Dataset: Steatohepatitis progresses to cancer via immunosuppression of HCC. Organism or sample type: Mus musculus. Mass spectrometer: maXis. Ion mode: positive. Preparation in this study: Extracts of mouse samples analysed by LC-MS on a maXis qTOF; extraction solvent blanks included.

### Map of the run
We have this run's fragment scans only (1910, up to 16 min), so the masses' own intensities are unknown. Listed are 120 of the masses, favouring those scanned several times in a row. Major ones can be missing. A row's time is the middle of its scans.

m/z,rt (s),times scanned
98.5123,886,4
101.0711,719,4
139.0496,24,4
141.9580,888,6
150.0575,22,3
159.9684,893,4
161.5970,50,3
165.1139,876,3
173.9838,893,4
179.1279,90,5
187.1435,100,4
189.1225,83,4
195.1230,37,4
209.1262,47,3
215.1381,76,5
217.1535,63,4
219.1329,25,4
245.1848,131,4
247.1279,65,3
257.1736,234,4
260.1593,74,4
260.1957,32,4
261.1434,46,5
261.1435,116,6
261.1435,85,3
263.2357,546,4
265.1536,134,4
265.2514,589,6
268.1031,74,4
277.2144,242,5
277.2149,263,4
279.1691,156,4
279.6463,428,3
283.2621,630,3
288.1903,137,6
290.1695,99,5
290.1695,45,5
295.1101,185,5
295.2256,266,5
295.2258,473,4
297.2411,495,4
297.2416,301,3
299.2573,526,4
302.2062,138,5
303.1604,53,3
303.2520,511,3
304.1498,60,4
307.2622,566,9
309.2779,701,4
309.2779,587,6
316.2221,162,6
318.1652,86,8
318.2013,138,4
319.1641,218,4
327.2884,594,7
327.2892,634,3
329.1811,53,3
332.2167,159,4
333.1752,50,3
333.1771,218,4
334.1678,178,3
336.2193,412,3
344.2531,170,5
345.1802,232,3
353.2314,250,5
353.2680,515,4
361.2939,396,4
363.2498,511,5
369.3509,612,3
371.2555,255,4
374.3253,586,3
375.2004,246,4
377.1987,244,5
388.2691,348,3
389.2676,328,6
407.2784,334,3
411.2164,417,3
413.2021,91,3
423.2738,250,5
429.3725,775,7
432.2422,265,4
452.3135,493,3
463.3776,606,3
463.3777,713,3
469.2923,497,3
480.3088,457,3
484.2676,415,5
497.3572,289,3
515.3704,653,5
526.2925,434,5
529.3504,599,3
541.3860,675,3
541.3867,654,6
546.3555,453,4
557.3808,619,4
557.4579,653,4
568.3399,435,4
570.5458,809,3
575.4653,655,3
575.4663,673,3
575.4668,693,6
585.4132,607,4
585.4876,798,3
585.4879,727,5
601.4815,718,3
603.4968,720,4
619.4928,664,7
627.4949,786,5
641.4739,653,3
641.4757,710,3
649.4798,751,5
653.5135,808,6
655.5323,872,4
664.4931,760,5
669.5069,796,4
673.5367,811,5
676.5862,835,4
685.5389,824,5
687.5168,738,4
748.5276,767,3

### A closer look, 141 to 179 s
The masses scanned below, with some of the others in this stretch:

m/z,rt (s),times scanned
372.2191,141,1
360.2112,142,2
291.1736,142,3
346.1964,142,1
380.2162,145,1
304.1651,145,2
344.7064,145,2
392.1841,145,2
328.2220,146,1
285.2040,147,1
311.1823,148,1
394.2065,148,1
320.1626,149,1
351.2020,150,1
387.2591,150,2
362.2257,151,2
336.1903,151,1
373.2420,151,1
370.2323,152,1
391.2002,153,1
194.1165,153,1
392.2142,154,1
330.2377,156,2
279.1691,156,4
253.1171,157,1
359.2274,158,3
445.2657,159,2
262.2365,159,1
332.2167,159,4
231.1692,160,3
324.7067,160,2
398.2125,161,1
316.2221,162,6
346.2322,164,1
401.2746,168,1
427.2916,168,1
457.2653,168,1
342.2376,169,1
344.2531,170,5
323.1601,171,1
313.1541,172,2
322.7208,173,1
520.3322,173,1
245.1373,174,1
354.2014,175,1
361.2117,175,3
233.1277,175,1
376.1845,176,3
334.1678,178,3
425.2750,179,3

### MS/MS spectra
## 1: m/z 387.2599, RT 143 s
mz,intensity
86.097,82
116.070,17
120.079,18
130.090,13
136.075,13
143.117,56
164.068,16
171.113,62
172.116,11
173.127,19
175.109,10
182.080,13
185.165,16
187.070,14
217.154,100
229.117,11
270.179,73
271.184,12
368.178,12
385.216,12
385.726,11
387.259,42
Best ion formula, uncertain: C18H35N4O5+.
Assigned peaks: 387.259 = C18H35N4O5+ precursor; 270.179 = C13H24N3O3+; 229.117 = C10H17N2O4+; 217.154 = C10H21N2O3+; 187.070 = C7H11N2O4+; 185.165 = C10H21N2O+; 173.127 = C8H17N2O2+; 171.113 = C8H15N2O2+; 143.117 = C7H15N2O+; 136.075 = C8H10NO+; 120.079 = C8H10N+; 116.070 = C5H10NO2+; 86.097 = C5H12N+

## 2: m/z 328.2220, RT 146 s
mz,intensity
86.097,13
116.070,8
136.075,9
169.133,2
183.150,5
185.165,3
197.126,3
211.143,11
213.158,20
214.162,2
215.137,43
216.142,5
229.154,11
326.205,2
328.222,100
Tentatively Ile-Pro-Val, CCC(C)C(N)C(=O)N1CCCC1C(=O)NC(C(=O)O)C(C)C or a related isomer (C16H29N3O4, [M+H]+).
Assigned peaks: 328.222 = C16H30N3O4+ precursor; 229.154 = C11H21N2O3+ (C5H9NO lost); 215.137 = C10H19N2O3+; 213.158 = C11H21N2O2+; 211.143 = C11H19N2O2+; 197.126 = C10H17N2O2+; 185.165 = C10H21N2O+; 183.150 = C10H19N2O+; 169.133 = C9H17N2O+; 136.075 = C8H10NO+; 116.070 = C5H10NO2+; 86.097 = C5H12N+
Candidates for C16H29N3O4 [M+H]+, with the chance of each: 0.14 Ile-Pro-Val, CCC(C)C(N)C(=O)N1CCCC1C(=O)NC(C(=O)O)C(C)C; 0.06 Leu-Pro-Val, CC(C)CC(N)C(=O)N1CCCC1C(=O)NC(C(=O)O)C(C)C; 0.03 Leu-Val-Pro, CC(C)CC(N)C(=O)NC(C(=O)N1CCCC1C(=O)O)C(C)C; 0.77 not listed

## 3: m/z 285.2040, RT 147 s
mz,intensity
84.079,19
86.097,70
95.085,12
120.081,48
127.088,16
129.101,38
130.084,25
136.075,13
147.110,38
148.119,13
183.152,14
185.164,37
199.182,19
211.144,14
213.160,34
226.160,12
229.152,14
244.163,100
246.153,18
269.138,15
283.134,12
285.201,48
Best ion formula, uncertain: C12H25N6O2+. The call may need more than this one scan.
Assigned peaks: 285.201 = C12H25N6O2+ precursor; 185.164 = C10H21N2O+; 136.075 = C8H10NO+; 129.101 = C6H13N2O+; 120.081 = C8H10N+; 95.085 = C7H11+; 86.097 = C5H12N+
Candidates for C12H24N6O2 [M+H]+, with the chance of each: 0.14 N=C(N)NCCCCNC(=O)C1CCCN1C(=O)CN (in silico); 0.86 not listed

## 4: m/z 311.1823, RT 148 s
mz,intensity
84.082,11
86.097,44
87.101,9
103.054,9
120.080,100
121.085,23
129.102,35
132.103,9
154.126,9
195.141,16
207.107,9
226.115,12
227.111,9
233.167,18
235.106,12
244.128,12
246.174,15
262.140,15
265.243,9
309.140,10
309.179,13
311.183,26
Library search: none. No formula scored well. Fragments with one fitting formula: 132.103 C6H14NO2+, 120.080 C8H10N+, 103.054 C8H7+, 86.097 C5H12N+, 84.082 C5H10N+. Possible markers: 120.080 (phenylalanine immonium), 86.097 (leucine or isoleucine immonium).

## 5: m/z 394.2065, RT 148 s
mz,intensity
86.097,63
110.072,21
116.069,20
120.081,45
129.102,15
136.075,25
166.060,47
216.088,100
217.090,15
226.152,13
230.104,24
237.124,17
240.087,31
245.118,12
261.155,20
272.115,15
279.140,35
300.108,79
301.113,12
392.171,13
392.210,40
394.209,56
Ion C18H28N5O5+, likely [M+H]+ of C18H27N5O5; structure open.
Assigned peaks: 394.209 = C18H28N5O5+ precursor; 300.108 = C16H16N2O4+•; 272.115 = C15H16N2O3+•; 261.155 = C10H21N4O4+; 245.118 = C15H17O3+; 240.087 = C11H14NO5+; 237.124 = C12H17N2O3+; 230.104 = C11H12N5O+; 226.152 = C6H20N5O4+; 216.088 = C10H10N5O+; 166.060 = C7H8N3O2+; 136.075 = C8H10NO+; 129.102 = C6H13N2O+; 120.081 = C8H10N+; 110.072 = C5H8N3+; 86.097 = C5H12N+

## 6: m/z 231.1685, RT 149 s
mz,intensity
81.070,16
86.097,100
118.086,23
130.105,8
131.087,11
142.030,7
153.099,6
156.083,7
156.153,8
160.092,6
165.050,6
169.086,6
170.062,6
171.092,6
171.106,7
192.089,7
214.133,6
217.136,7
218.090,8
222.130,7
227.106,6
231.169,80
Best ion formula, uncertain: C11H23N2O3+. Likely class: Carboxylic acids and derivatives.
Assigned peaks: 231.169 = C11H23N2O3+ precursor; 118.086 = C5H12NO2+; 86.097 = C5H12N+; 81.070 = C6H9+
Candidates for C11H22N2O3 [M+H]+, with the chance of each: 0.11 Leucylvaline, CC(C)CC(N)C(=O)NC(C(=O)O)C(C)C; 0.89 not listed

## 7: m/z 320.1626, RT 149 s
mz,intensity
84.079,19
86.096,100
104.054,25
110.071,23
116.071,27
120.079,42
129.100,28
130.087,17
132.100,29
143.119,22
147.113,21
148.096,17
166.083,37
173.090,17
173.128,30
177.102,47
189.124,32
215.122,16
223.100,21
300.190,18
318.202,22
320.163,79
Ion C13H26N3O4S+, likely [M+H]+ of C13H25N3O4S; structure open. A better scan would help confirm this.
Assigned peaks: 320.163 = C13H26N3O4S+ precursor; 223.100 = C9H19O4S+ (C4H7N3 lost); 215.122 = C10H19N2OS+; 189.124 = C8H17N2O3+; 177.102 = C10H13N2O+; 173.128 = C8H17N2O2+; 148.096 = C6H14NO3+; 147.113 = C6H15N2O2+; 143.119 = C7H15N2O+; 130.087 = C6H12NO2+; 116.071 = C5H10NO2+; 110.071 = C5H8N3+; 86.096 = C5H12N+; 84.079 = C5H10N+

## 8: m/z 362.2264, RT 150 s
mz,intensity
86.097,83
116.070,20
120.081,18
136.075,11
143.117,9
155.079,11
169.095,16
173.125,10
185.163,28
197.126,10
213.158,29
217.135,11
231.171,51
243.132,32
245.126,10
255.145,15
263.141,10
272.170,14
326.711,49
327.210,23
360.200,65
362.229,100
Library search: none. No formula scored well. Fragments with one fitting formula: 120.081 C8H10N+, 116.070 C5H10NO2+, 86.097 C5H12N+. Possible markers: 120.081 (phenylalanine immonium), 86.097 (leucine or isoleucine immonium).

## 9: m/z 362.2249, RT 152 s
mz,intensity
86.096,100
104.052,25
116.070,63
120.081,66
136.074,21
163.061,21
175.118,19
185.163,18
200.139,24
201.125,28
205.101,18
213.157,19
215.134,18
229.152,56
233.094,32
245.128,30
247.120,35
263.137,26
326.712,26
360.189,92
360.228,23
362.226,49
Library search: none. No formula scored well. Fragments with one fitting formula: 120.081 C8H10N+, 116.070 C5H10NO2+, 86.096 C5H12N+. Possible markers: 120.081 (phenylalanine immonium), 86.096 (leucine or isoleucine immonium).

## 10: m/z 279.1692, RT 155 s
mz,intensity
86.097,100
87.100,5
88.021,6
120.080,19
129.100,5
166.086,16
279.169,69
Tentatively H-Leu-Phe-OH, CC(C)CC(N)C(=O)NC(Cc1ccccc1)C(=O)O or a related isomer (C15H22N2O3, [M+H]+). Likely class: Carboxylic acids and derivatives.
Assigned peaks: 279.169 = C15H23N2O3+ precursor; 166.086 = C9H12NO2+; 120.080 = C8H10N+; 86.097 = C5H12N+

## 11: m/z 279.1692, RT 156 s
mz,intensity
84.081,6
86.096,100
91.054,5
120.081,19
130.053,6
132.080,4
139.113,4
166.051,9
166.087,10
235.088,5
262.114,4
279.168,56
Tentatively H-Ile-Phe, CCC(C)C(N)C(=O)NC(Cc1ccccc1)C(=O)O or a related isomer (C15H22N2O3, [M+H]+). Likely class: Carboxylic acids and derivatives.
Assigned peaks: 279.168 = C15H23N2O3+ precursor; 166.087 = C9H12NO2+; 132.080 = C9H10N+; 120.081 = C8H10N+; 91.054 = C7H7+; 86.096 = C5H12N+; 84.081 = C5H10N+
Candidates for C15H22N2O3 [M+H]+, with the chance of each: 0.40 H-Ile-Phe, CCC(C)C(N)C(=O)NC(Cc1ccccc1)C(=O)O; 0.16 H-Leu-Phe-OH, CC(C)CC(N)C(=O)NC(Cc1ccccc1)C(=O)O; 0.44 not listed

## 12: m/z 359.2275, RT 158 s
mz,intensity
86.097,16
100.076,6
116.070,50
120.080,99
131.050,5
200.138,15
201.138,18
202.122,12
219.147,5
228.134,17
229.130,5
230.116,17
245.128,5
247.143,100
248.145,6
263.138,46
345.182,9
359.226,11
Best ion formula, uncertain: C16H31N4O5+.
Assigned peaks: 359.226 = C16H31N4O5+ precursor; 263.138 = C14H19N2O3+; 247.143 = C14H19N2O2+; 245.128 = C14H17N2O2+; 230.116 = C14H16NO2+; 229.130 = C9H17N4O3+; 228.134 = C10H18N3O3+; 219.147 = C13H19N2O+; 202.122 = C13H16NO+; 201.138 = C13H17N2+; 200.138 = C9H18N3O2+; 131.050 = C9H7O+; 120.080 = C8H10N+; 116.070 = C5H10NO2+; 100.076 = C5H10NO+; 86.097 = C5H12N+

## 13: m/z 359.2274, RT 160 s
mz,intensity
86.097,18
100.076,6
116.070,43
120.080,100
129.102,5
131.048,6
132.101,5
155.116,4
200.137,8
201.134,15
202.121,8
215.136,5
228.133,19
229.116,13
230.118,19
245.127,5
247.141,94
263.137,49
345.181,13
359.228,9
Best ion formula, uncertain: C16H31N4O5+.
Assigned peaks: 359.228 = C16H31N4O5+ precursor; 263.137 = C14H19N2O3+; 245.127 = C14H17N2O2+; 230.118 = C14H16NO2+; 229.116 = C10H17N2O4+; 228.133 = C10H18N3O3+; 202.121 = C13H16NO+; 201.134 = C8H17N4O2+; 132.101 = C6H14NO2+; 131.048 = C9H7O+; 129.102 = C6H13N2O+; 120.080 = C8H10N+; 116.070 = C5H10NO2+; 100.076 = C5H10NO+; 86.097 = C5H12N+

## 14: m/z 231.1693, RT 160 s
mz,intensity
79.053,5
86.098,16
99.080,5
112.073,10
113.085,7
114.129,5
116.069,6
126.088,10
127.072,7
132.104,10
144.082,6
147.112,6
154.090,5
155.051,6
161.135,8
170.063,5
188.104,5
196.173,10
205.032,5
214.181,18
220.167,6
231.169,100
Best ion formula, uncertain: C11H23N2O3+. A better scan would help confirm this.

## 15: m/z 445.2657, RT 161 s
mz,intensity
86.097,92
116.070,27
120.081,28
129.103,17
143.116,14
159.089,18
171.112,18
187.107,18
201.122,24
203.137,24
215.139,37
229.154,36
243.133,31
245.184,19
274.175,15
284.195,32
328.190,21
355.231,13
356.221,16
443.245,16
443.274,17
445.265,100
Ion C20H37N4O7+, likely [M+H]+ of C20H36N4O7; structure open. A better scan would help confirm this.
Assigned peaks: 445.265 = C20H37N4O7+ precursor; 355.231 = C17H31N4O4+ (C3H6O3 lost); 284.195 = C14H26N3O3+; 274.175 = C12H24N3O4+; 245.184 = C12H25N2O3+; 243.133 = C11H19N2O4+; 229.154 = C11H21N2O3+; 215.139 = C10H19N2O3+; 201.122 = C9H17N2O3+; 187.107 = C8H15N2O3+; 171.112 = C8H15N2O2+; 120.081 = C8H10N+; 116.070 = C5H10NO2+; 86.097 = C5H12N+

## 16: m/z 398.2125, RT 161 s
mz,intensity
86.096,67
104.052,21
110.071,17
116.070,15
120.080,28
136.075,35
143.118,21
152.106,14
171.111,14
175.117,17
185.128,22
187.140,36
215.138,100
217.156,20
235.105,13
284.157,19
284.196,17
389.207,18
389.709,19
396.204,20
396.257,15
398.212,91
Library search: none. No formula scored well. Fragments with one fitting formula: 120.080 C8H10N+, 116.070 C5H10NO2+, 86.096 C5H12N+. Possible markers: 120.080 (phenylalanine immonium), 86.096 (leucine or isoleucine immonium).

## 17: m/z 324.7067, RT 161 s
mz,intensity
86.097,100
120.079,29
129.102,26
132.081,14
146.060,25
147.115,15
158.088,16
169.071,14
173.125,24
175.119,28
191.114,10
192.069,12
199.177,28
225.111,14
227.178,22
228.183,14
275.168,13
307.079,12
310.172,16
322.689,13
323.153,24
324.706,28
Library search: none. No formula scored well. Fragments with one fitting formula: 86.097 C5H12N+. Possible markers: 86.097 (leucine or isoleucine immonium).

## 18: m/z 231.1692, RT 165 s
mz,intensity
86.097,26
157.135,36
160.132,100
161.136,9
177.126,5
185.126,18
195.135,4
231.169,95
Ion C11H23N2O3+, likely [M+H]+ of C11H22N2O3; structure open. A better scan would help confirm this.
Assigned peaks: 231.169 = C11H23N2O3+ precursor; 160.132 = C8H18NO2+ (C3H5NO lost); 86.097 = C5H12N+
Candidates for C11H22N2O3 [M+H]+, with the chance of each: 0.15 CCOC(=O)C(CC(C)C)NC(=O)C(C)N; 0.85 not listed

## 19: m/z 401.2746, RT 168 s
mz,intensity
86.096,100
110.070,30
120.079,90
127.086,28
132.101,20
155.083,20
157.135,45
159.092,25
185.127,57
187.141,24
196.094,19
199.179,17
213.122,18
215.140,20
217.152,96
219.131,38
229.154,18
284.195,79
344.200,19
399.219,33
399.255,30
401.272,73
Best ion formula, uncertain: C19H37N4O5+.
Assigned peaks: 401.272 = C19H37N4O5+ precursor; 284.195 = C14H26N3O3+; 229.154 = C11H21N2O3+; 215.140 = C10H19N2O3+; 213.122 = C10H17N2O3+; 199.179 = C11H23N2O+; 196.094 = C5H14N3O5+; 185.127 = C9H17N2O2+; 159.092 = C10H11N2+; 132.101 = C6H14NO2+; 127.086 = C6H11N2O+; 120.079 = C8H10N+; 110.070 = C5H8N3+; 86.096 = C5H12N+
Candidates for C19H36N4O5 [M+H]+, with the chance of each: 0.07 CCC(C)C(NC(=O)C(C)N)C(=O)NC(C(=O)NC(C(=O)O)C(C)C)C(C)C; 0.04 COC(=O)C(NC(=O)C(C)(C)NC(=O)C(CC(C)C)NC(=O)CCN)C(C)C; 0.89 not listed

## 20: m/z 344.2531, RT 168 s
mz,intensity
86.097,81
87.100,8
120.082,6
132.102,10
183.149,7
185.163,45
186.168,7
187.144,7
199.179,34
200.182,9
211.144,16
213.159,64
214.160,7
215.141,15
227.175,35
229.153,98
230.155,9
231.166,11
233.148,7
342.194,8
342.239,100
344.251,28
Ion C17H34N3O4+, likely [M+H]+ of C17H33N3O4; structure open.
Assigned peaks: 344.251 = C17H34N3O4+ precursor; 233.148 = C10H21N2O4+; 229.153 = C11H21N2O3+; 227.175 = C12H23N2O2+; 215.141 = C15H19O+; 213.159 = C11H21N2O2+; 211.144 = C11H19N2O2+; 199.179 = C11H23N2O+; 187.144 = C9H19N2O2+; 185.163 = C10H21N2O+; 183.149 = C10H19N2O+; 132.102 = C6H14NO2+; 86.097 = C5H12N+

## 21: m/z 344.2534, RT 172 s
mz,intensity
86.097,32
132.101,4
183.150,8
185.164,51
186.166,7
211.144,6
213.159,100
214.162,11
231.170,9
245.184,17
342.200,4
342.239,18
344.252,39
Tentatively Ile-Val-Leu, CCC(C)C(N)C(=O)NC(C(=O)NC(CC(C)C)C(=O)O)C(C)C or a related isomer (C17H33N3O4, [M+H]+). Likely class: Polypeptides.
Assigned peaks: 344.252 = C17H34N3O4+ precursor; 245.184 = C12H25N2O3+ (C5H9NO lost); 231.170 = C11H23N2O3+; 213.159 = C11H21N2O2+; 211.144 = C11H19N2O2+; 185.164 = C10H21N2O+; 183.150 = C10H19N2O+; 132.101 = C6H14NO2+; 86.097 = C5H12N+

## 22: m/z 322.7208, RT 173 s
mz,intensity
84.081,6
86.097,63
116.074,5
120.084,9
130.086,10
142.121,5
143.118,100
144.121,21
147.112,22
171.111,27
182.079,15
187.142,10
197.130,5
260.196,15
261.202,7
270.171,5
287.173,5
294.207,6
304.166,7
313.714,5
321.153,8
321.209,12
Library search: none. No formula scored well. Fragments with one fitting formula: 86.097 C5H12N+, 84.081 C5H10N+. Possible markers: 86.097 (leucine or isoleucine immonium).

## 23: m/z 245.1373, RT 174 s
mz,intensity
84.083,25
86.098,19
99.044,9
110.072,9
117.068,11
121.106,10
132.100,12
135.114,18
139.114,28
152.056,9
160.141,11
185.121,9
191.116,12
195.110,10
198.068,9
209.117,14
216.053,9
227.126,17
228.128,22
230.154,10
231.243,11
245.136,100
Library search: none. No formula scored well. Neutral losses: H2O to 227.126, 2 H2O to 209.117.

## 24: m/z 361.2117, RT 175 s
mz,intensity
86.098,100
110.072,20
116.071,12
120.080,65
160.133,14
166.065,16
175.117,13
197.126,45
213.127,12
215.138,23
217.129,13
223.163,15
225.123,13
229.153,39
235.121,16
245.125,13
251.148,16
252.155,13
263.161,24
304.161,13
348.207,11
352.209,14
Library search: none. No formula scored well. Fragments with one fitting formula: 120.080 C8H10N+, 116.071 C5H10NO2+. Possible markers: 120.080 (phenylalanine immonium).

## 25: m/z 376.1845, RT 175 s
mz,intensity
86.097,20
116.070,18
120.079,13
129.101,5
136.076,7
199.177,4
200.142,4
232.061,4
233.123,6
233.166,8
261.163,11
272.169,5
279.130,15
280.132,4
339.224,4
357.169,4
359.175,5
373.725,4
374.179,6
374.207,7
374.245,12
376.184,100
Best ion formula, uncertain: C19H26N3O5+. Another ion of the same compound would help confirm this.
Assigned peaks: 376.184 = C19H26N3O5+ precursor; 357.169 = C19H23N3O4+•; 233.166 = C14H21N2O+; 232.061 = C12H10NO4+; 200.142 = C14H18N+; 136.076 = C8H10NO+; 129.101 = C6H13N2O+; 120.079 = C8H10N+; 116.070 = C5H10NO2+; 86.097 = C5H12N+

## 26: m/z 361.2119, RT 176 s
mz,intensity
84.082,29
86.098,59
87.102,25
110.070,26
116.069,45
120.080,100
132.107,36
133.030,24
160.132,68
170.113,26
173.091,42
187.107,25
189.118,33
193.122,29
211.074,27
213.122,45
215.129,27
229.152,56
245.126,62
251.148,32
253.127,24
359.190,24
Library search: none. No formula scored well. Fragments with one fitting formula: 116.069 C5H10NO2+, 84.082 C5H10N+. Possible markers: 84.082 (lysine or pipecolate immonium).

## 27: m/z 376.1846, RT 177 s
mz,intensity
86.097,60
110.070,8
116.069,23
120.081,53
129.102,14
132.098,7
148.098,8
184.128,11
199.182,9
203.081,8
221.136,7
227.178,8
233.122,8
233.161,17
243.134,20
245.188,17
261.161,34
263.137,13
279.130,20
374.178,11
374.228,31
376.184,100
Best ion formula, uncertain: C19H26N3O5+. Another ion of the same compound would help confirm this.
Assigned peaks: 376.184 = C19H26N3O5+ precursor; 263.137 = C14H19N2O3+; 261.161 = C15H21N2O2+; 243.134 = C11H19N2O4+; 227.178 = C17H23+; 203.081 = C11H11N2O2+; 129.102 = C6H13N2O+; 120.081 = C8H10N+; 116.069 = C5H10NO2+; 110.070 = C5H8N3+; 86.097 = C5H12N+

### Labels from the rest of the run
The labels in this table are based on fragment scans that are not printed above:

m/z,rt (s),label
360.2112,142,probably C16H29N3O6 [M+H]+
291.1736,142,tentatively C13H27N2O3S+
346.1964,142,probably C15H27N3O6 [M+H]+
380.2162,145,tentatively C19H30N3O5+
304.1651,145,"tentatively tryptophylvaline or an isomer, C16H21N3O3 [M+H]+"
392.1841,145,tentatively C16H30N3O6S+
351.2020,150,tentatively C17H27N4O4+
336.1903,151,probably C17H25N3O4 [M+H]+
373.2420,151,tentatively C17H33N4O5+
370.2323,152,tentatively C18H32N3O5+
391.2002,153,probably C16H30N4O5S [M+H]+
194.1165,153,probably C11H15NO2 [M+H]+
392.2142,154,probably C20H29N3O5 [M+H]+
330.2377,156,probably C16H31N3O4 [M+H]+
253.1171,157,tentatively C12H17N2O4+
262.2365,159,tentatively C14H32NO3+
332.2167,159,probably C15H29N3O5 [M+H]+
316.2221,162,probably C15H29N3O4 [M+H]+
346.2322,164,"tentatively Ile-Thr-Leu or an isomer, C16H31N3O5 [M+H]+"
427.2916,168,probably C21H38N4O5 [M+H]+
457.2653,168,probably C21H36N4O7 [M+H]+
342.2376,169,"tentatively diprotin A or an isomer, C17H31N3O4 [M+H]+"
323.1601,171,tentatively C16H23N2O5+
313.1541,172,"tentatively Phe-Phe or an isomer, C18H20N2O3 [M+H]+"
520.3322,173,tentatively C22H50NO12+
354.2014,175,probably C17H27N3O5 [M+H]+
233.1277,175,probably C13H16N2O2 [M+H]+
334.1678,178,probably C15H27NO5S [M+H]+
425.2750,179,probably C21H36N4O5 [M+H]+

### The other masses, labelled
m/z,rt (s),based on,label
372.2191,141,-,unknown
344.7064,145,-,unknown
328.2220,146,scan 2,"tentatively Ile-Pro-Val or an isomer, C16H29N3O4 [M+H]+"
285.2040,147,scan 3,tentatively C12H25N6O2+
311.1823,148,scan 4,unknown
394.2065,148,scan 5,probably C18H27N5O5 [M+H]+
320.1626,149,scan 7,probably C13H25N3O4S [M+H]+
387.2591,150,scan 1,tentatively C18H35N4O5+
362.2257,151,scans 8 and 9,unknown
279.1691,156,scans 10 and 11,"tentatively H-Leu-Phe-OH or an isomer, C15H22N2O3 [M+H]+"
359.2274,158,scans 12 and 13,tentatively C16H31N4O5+
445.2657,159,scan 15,probably C20H36N4O7 [M+H]+
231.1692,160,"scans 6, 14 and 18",probably C11H22N2O3 [M+H]+
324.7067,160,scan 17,unknown
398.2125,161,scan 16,unknown
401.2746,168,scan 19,tentatively C19H37N4O5+
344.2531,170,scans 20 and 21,"tentatively Ile-Val-Leu or an isomer, C17H33N3O4 [M+H]+"
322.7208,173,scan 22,unknown
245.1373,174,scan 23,unknown
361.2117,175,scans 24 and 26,unknown
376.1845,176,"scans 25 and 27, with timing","tentatively C19H26N3O5+, though it may just be [M+Na]+ of the molecule that gives 354.2014 (C17H27N3O5)"